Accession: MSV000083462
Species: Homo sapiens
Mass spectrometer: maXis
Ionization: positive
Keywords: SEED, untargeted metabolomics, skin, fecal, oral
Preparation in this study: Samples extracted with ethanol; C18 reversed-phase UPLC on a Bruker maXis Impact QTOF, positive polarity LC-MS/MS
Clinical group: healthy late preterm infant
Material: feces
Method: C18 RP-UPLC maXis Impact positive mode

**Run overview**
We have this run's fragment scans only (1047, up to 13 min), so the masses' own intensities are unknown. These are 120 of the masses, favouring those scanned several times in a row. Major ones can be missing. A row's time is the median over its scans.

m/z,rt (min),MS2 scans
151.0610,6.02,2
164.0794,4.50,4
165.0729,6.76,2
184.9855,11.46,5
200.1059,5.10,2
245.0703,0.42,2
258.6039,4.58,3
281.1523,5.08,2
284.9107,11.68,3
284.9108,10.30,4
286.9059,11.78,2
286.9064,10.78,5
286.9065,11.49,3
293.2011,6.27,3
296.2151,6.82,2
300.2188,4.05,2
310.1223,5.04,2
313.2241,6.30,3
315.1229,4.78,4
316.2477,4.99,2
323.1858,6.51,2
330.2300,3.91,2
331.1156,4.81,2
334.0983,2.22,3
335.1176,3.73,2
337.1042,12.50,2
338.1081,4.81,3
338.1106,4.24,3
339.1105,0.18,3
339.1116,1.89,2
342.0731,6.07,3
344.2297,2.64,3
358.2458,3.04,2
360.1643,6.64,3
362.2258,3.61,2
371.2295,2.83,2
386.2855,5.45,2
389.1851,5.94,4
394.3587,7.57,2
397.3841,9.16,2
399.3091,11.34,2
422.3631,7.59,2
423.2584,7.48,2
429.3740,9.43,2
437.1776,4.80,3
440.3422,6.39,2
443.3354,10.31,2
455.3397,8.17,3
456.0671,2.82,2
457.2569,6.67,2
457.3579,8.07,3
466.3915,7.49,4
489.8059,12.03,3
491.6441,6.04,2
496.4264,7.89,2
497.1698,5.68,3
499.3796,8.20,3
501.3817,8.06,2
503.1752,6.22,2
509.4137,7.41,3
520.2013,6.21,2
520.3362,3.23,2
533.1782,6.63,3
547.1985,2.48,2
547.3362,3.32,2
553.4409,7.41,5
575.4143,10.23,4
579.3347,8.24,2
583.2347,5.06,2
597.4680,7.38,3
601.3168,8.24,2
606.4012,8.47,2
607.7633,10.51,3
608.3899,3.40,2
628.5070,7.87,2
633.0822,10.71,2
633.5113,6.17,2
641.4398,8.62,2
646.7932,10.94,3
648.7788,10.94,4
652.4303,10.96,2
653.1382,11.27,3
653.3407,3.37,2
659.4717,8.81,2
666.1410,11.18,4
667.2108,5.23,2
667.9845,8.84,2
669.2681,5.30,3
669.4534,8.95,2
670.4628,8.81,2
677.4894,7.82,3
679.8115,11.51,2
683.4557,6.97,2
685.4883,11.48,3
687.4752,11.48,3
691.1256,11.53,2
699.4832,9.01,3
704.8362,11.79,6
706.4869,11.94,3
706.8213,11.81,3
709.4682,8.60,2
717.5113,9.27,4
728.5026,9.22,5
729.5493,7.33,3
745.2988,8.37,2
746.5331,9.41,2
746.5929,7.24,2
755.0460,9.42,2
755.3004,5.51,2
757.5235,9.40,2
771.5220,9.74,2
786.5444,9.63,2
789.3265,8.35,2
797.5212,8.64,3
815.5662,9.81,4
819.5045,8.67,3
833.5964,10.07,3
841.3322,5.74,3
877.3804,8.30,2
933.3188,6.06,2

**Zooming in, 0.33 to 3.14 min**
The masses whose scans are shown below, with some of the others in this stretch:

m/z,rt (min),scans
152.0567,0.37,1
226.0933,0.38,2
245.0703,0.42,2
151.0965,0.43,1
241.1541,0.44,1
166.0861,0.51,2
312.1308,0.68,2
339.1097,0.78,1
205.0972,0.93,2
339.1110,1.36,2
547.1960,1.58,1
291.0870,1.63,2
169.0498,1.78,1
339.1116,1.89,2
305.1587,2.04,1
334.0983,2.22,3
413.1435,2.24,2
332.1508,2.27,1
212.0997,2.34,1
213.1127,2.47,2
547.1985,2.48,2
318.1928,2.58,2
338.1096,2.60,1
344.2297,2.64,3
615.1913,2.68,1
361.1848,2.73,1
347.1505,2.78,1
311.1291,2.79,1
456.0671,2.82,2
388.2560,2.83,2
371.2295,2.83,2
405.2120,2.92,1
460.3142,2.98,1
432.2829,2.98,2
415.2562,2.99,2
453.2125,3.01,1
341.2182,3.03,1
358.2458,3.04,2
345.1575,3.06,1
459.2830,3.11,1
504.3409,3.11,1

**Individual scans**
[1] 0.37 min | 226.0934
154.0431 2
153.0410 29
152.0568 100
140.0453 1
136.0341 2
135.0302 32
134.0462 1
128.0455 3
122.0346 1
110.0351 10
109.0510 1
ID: [M+H]+ of Acyclovir (C8H11N5O3); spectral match. Nc1nc2c(ncn2COCCO)c(=O)[nH]1

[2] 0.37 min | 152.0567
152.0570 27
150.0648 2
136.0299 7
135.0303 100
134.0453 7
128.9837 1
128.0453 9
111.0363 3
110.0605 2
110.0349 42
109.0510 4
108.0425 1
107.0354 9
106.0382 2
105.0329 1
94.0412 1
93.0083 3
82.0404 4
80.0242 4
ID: Neutral losses: H3N (ammonia) to 135.0303, H2O (water) to 134.0453. [M+H]+, C5H5N5O, Nc1nc(=O)c2[nH]cnc2[nH]1, guanine [level 2] The spectrum does not separate it from Isoguanine (Nc1nc(=O)[nH]c2nc[nH]c12).

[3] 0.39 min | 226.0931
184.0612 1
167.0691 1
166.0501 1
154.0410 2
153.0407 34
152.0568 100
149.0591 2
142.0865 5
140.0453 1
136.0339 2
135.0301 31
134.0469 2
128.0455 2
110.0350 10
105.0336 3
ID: Fragment formulas: 153.0407 C5H5N4O2+, 152.0568 C5H6N5O+, 135.0301 C5H3N4O+, 110.0350 C4H4N3O+. C8H11N5O3, seen as [M+H]+; assigned to Acyclovir, Nc1nc(O)c2ncn(COCCO)c2n1. Estimated probability 0.93. Likely class: Imidazopyrimidines.
Ranked candidates for C8H11N5O3 [M+H]+: Acyclovir, Nc1nc(O)c2ncn(COCCO)c2n1 (0.93); none of these (0.07)

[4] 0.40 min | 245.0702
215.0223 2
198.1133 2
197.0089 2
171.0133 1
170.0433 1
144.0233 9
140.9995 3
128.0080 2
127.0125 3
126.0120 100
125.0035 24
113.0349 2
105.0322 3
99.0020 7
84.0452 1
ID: Assigned product ions: 144.0233 C4H6N3OS+, 126.0120 C4H4N3S+, 99.0020 C3H3N2S+. Ion C8H13N4O3S+, likely [M+H]+ of C8H12N4O3S; structure open. Estimated probability 0.94.
Ranked candidates for C8H12N4O3S [M+H]+: CON=C(C(=O)NCCO)c1csc(N)n1 (0.27); none of these (0.73)

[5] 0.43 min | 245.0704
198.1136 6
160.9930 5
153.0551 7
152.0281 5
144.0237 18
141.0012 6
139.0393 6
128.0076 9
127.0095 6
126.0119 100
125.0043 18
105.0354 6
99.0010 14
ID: Assigned ions: 144.0237 C4H6N3OS+, 128.0076 C3H2N3O3+, 126.0119 C4H4N3S+, 99.0010 C3H3N2S+. Ion C8H13N4O3S+, likely [M+H]+ of C8H12N4O3S; structure open. Estimated probability 0.93.
Ranked candidates for C8H12N4O3S [M+H]+: CON=C(C(=O)NCCO)c1csc(N)n1 (0.27); none of these (0.73)

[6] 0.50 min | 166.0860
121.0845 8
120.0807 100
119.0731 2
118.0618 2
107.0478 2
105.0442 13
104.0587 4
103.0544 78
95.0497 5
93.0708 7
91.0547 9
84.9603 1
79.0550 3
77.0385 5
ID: Putatively Phenylalanine (C9H11NO2, [M+H]+): NC(Cc1ccccc1)C(=O)O

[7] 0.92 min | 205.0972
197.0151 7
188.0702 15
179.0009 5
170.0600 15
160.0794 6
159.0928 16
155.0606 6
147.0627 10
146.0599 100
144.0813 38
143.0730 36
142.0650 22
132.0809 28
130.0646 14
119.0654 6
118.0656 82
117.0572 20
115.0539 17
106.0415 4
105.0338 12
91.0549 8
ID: Assigned ions: 146.0599 C9H8NO+, 144.0813 C10H10N+, 142.0650 C10H8N+, 132.0809 C9H10N+, 118.0656 C8H8N+, 115.0539 C9H7+. C11H12N2O2, seen as [M+H]+. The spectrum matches Tryptophan, NC(Cc1c[nH]c2ccccc12)C(=O)O (MSI level 2).

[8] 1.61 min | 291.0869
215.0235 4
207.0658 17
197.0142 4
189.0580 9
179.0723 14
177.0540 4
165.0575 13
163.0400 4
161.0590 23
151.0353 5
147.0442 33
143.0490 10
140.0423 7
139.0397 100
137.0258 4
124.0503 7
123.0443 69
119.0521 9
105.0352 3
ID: Level 2: epicatechin | C15H14O6 | [M+H]+ | Oc1cc(O)c2c(c1)OC(c1ccc(O)c(O)c1)C(O)C2 Alternative with the same formula: 3`,4,4`,5,7-Pentahydroxyflavan (Oc1cc(O)c2c(c1)OC(c1ccc(O)c(O)c1)CC2O).

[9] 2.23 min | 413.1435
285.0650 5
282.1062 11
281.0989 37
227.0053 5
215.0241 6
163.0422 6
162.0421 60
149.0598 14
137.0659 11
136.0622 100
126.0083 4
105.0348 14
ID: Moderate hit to N6-Threonylcarbamoyladenosine, CC(O)C(NC(=O)Nc1ncnc2c1ncn2C1OC(CO)C(O)C1O)C(=O)O; C15H20N6O8 as [M+H]+. The formula is firmer than the structure.

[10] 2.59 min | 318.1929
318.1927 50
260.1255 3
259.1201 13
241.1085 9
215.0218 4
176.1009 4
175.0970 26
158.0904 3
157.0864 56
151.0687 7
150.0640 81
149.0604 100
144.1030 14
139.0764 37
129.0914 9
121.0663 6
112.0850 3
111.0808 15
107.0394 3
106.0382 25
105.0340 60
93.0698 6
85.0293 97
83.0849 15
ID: Fragments are those of a acylcarnitine. Mass fits CAR 8:1;O2, C15H27NO6, as [M+H]+.

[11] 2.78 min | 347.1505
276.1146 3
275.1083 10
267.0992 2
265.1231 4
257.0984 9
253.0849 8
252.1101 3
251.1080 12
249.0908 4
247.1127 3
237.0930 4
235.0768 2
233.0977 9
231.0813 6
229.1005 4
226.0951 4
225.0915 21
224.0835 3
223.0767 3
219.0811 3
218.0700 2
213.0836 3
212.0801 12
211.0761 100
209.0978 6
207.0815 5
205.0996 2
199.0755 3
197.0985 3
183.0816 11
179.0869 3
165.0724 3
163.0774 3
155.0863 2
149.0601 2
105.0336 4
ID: [M+H]+ of C19H22O6; a weak lead is Oc1ccc2cc1-c1cc(ccc1O)CC(O)C(O)CC(O)C(O)C2 or something close to it. Estimated probability 0.50.
Ranked candidates for C19H22O6 [M+H]+: Oc1ccc2cc1-c1cc(ccc1O)CC(O)C(O)CC(O)C(O)C2 (0.35); Oc1ccc2cc1-c1cc(ccc1O)CC(O)C(O)C(O)CC(O)C2 (0.11); none of these (0.54)

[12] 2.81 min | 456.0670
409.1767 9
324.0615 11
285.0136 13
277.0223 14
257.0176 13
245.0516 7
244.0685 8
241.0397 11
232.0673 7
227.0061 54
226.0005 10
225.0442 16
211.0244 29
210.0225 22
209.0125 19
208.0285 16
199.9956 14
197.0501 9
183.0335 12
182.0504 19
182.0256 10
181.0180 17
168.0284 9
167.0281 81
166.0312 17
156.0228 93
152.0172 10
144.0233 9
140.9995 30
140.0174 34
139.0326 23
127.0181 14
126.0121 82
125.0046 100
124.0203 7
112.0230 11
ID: Ion C16H18N5O7S2+, likely [M+H]+ of C16H17N5O7S2; structure open. Estimated probability 1.00.

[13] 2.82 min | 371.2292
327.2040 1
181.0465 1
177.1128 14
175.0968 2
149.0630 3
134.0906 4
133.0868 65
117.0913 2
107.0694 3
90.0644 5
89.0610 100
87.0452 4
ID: Fragment formulas: 177.1128 C8H17O4+, 133.0868 C6H13O3+, 89.0610 C4H9O2+, 87.0452 C4H7O2+. C16H34O9, seen as [M+H]+; assigned to Octaethylene glycol, OCCOCCOCCOCCOCCOCCOCCOCCO. Estimated probability 0.92. Likely class: Organooxygen compounds.
Ranked candidates for C16H34O9 [M+H]+: Octaethylene glycol, OCCOCCOCCOCCOCCOCCOCCOCCO (0.92); none of these (0.08)

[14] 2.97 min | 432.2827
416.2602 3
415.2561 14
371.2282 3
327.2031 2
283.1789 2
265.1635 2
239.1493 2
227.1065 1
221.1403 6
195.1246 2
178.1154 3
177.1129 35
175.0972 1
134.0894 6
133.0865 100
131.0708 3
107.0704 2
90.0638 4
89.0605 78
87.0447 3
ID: Precursor loses NH3 to 415.2561. [M+NH4]+ of C18H38O10, probably Nonaethylene glycol, OCCOCCOCCOCCOCCOCCOCCOCCOCCO. Estimated probability 0.88. Likely class: Organooxygen compounds.
Ranked candidates for C18H38O10 [M+NH4]+: Nonaethylene glycol, OCCOCCOCCOCCOCCOCCOCCOCCOCCO (0.88); none of these (0.12)

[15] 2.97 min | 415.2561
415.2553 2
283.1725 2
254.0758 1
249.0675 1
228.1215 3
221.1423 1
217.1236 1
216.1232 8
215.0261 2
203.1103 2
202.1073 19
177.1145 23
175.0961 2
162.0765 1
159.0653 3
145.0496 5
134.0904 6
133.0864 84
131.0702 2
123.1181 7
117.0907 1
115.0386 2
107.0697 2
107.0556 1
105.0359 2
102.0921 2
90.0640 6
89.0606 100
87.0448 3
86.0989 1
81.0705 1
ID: Appears at about the same time as scan 14, and together they fit one molecule, C18H38O10, as [M+NH4]+ there and [M+H]+ here. So this ion is probably C18H39O10+.

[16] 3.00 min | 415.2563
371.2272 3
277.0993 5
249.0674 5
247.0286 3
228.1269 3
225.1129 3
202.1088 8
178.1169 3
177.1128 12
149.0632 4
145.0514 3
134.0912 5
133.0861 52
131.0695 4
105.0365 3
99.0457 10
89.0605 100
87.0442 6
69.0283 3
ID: Elutes with scan 14, and together they fit one molecule, C18H38O10, as [M+NH4]+ there and [M+H]+ here. C18H38O10, [M+H]+: Nonaethylene glycol or an isomer (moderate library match). OCCOCCOCCOCCOCCOCCOCCOCCOCCO

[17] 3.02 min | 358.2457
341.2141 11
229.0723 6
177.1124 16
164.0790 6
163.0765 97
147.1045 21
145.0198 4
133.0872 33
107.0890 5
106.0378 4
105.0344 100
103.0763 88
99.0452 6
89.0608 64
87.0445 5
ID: Peaks explained: 163.0765 C10H11O2+, 105.0344 C7H5O+. The ion is C15H36NO8+. Estimated probability 0.98.

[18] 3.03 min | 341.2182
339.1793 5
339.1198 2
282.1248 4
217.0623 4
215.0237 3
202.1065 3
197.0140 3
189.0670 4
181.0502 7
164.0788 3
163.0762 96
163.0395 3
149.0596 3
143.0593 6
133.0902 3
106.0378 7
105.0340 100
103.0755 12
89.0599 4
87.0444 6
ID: The ion is C15H33O8+. Another ion of the same compound would help confirm this. Estimated probability 0.96.

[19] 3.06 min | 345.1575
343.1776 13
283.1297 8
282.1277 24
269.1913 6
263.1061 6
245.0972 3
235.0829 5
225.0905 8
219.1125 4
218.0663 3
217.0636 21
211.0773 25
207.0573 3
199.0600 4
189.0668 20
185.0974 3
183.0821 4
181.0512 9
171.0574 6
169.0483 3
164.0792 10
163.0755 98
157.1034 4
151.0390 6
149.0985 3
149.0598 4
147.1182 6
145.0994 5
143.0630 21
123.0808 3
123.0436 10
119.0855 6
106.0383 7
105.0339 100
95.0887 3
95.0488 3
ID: Best ion formula, uncertain: C20H23O5+. What was isolated is the M+2 isotope of that ion. Estimated probability 0.69.

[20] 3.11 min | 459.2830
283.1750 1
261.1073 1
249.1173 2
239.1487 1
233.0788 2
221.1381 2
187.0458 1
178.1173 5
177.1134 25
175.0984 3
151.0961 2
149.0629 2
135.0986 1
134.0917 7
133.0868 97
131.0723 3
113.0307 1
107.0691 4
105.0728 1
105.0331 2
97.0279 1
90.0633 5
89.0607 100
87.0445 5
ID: The ion is C20H43O11+. Estimated probability 0.99. Likely class: Organooxygen compounds.

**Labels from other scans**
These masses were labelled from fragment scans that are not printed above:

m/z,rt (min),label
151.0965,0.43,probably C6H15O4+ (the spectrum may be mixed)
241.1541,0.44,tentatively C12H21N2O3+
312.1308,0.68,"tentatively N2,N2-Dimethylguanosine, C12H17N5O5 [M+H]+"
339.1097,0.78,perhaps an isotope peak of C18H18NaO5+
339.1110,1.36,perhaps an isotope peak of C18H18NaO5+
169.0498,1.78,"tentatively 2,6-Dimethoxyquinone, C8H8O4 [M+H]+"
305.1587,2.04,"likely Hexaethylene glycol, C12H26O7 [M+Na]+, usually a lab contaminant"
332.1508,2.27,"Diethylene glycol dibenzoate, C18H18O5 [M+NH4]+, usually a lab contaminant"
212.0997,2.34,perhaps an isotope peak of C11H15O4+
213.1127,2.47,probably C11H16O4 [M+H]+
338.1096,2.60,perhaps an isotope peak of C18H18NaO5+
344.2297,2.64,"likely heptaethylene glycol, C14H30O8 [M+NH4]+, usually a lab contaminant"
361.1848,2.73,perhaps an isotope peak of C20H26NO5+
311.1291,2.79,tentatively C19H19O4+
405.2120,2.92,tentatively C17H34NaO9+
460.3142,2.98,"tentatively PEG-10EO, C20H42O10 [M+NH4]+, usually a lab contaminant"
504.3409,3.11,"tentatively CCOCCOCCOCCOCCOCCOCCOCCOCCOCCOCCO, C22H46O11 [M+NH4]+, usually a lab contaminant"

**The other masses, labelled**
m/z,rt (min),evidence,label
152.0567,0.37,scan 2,"putatively guanine or an isomer, C5H5N5O [M+H]+"
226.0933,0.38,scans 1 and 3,"putatively Acyclovir, C8H11N5O3 [M+H]+"
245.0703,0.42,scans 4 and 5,probably C8H12N4O3S [M+H]+
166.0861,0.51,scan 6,"putatively Phenylalanine, C9H11NO2 [M+H]+"
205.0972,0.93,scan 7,"putatively Tryptophan, C11H12N2O2 [M+H]+"
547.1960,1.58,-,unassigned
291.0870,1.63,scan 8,"putatively epicatechin or an isomer, C15H14O6 [M+H]+"
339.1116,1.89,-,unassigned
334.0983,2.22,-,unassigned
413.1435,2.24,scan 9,"tentatively N6-Threonylcarbamoyladenosine or an isomer, C15H20N6O8 [M+H]+"
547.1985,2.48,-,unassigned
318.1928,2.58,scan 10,"CAR 8:1;O2, C15H27NO6 [M+H]+"
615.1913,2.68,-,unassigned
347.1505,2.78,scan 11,"tentatively Oc1ccc2cc1-c1cc(ccc1O)CC(O)C(O)CC(O)C(O)C2 or an isomer, C19H22O6 [M+H]+"
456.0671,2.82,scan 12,probably C16H17N5O7S2 [M+H]+
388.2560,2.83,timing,"probably [M+NH4]+ of the molecule that gives 371.2295 (Octaethylene glycol), usually a lab contaminant"
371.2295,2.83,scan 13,"Octaethylene glycol, C16H34O9 [M+H]+, usually a lab contaminant"
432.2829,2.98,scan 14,"likely Nonaethylene glycol, C18H38O10 [M+NH4]+, usually a lab contaminant"
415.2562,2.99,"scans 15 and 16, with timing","probably [M+H]+ of the molecule that gives 432.2829 (likely Nonaethylene glycol), usually a lab contaminant"
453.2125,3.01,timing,"probably [M+K]+ of the molecule that gives 432.2829 (likely Nonaethylene glycol), usually a lab contaminant"
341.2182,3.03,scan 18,probably C15H33O8+
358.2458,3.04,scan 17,C15H36NO8+
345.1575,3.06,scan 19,perhaps an isotope peak of C20H23O5+
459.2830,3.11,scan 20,"C20H43O11+, in a PEG-type series, so probably a contaminant"

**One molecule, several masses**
- At 2.83 min, 2 masses probably come from one molecule, Octaethylene glycol (C16H34O9), usually a lab contaminant: 371.2295 [M+H]+ and 388.2560 [M+NH4]+.
- At 2.98 min, 3 masses probably come from one molecule, likely Nonaethylene glycol (C18H38O10), usually a lab contaminant: 432.2829 [M+NH4]+, 415.2562 [M+H]+ and 453.2125 [M+K]+.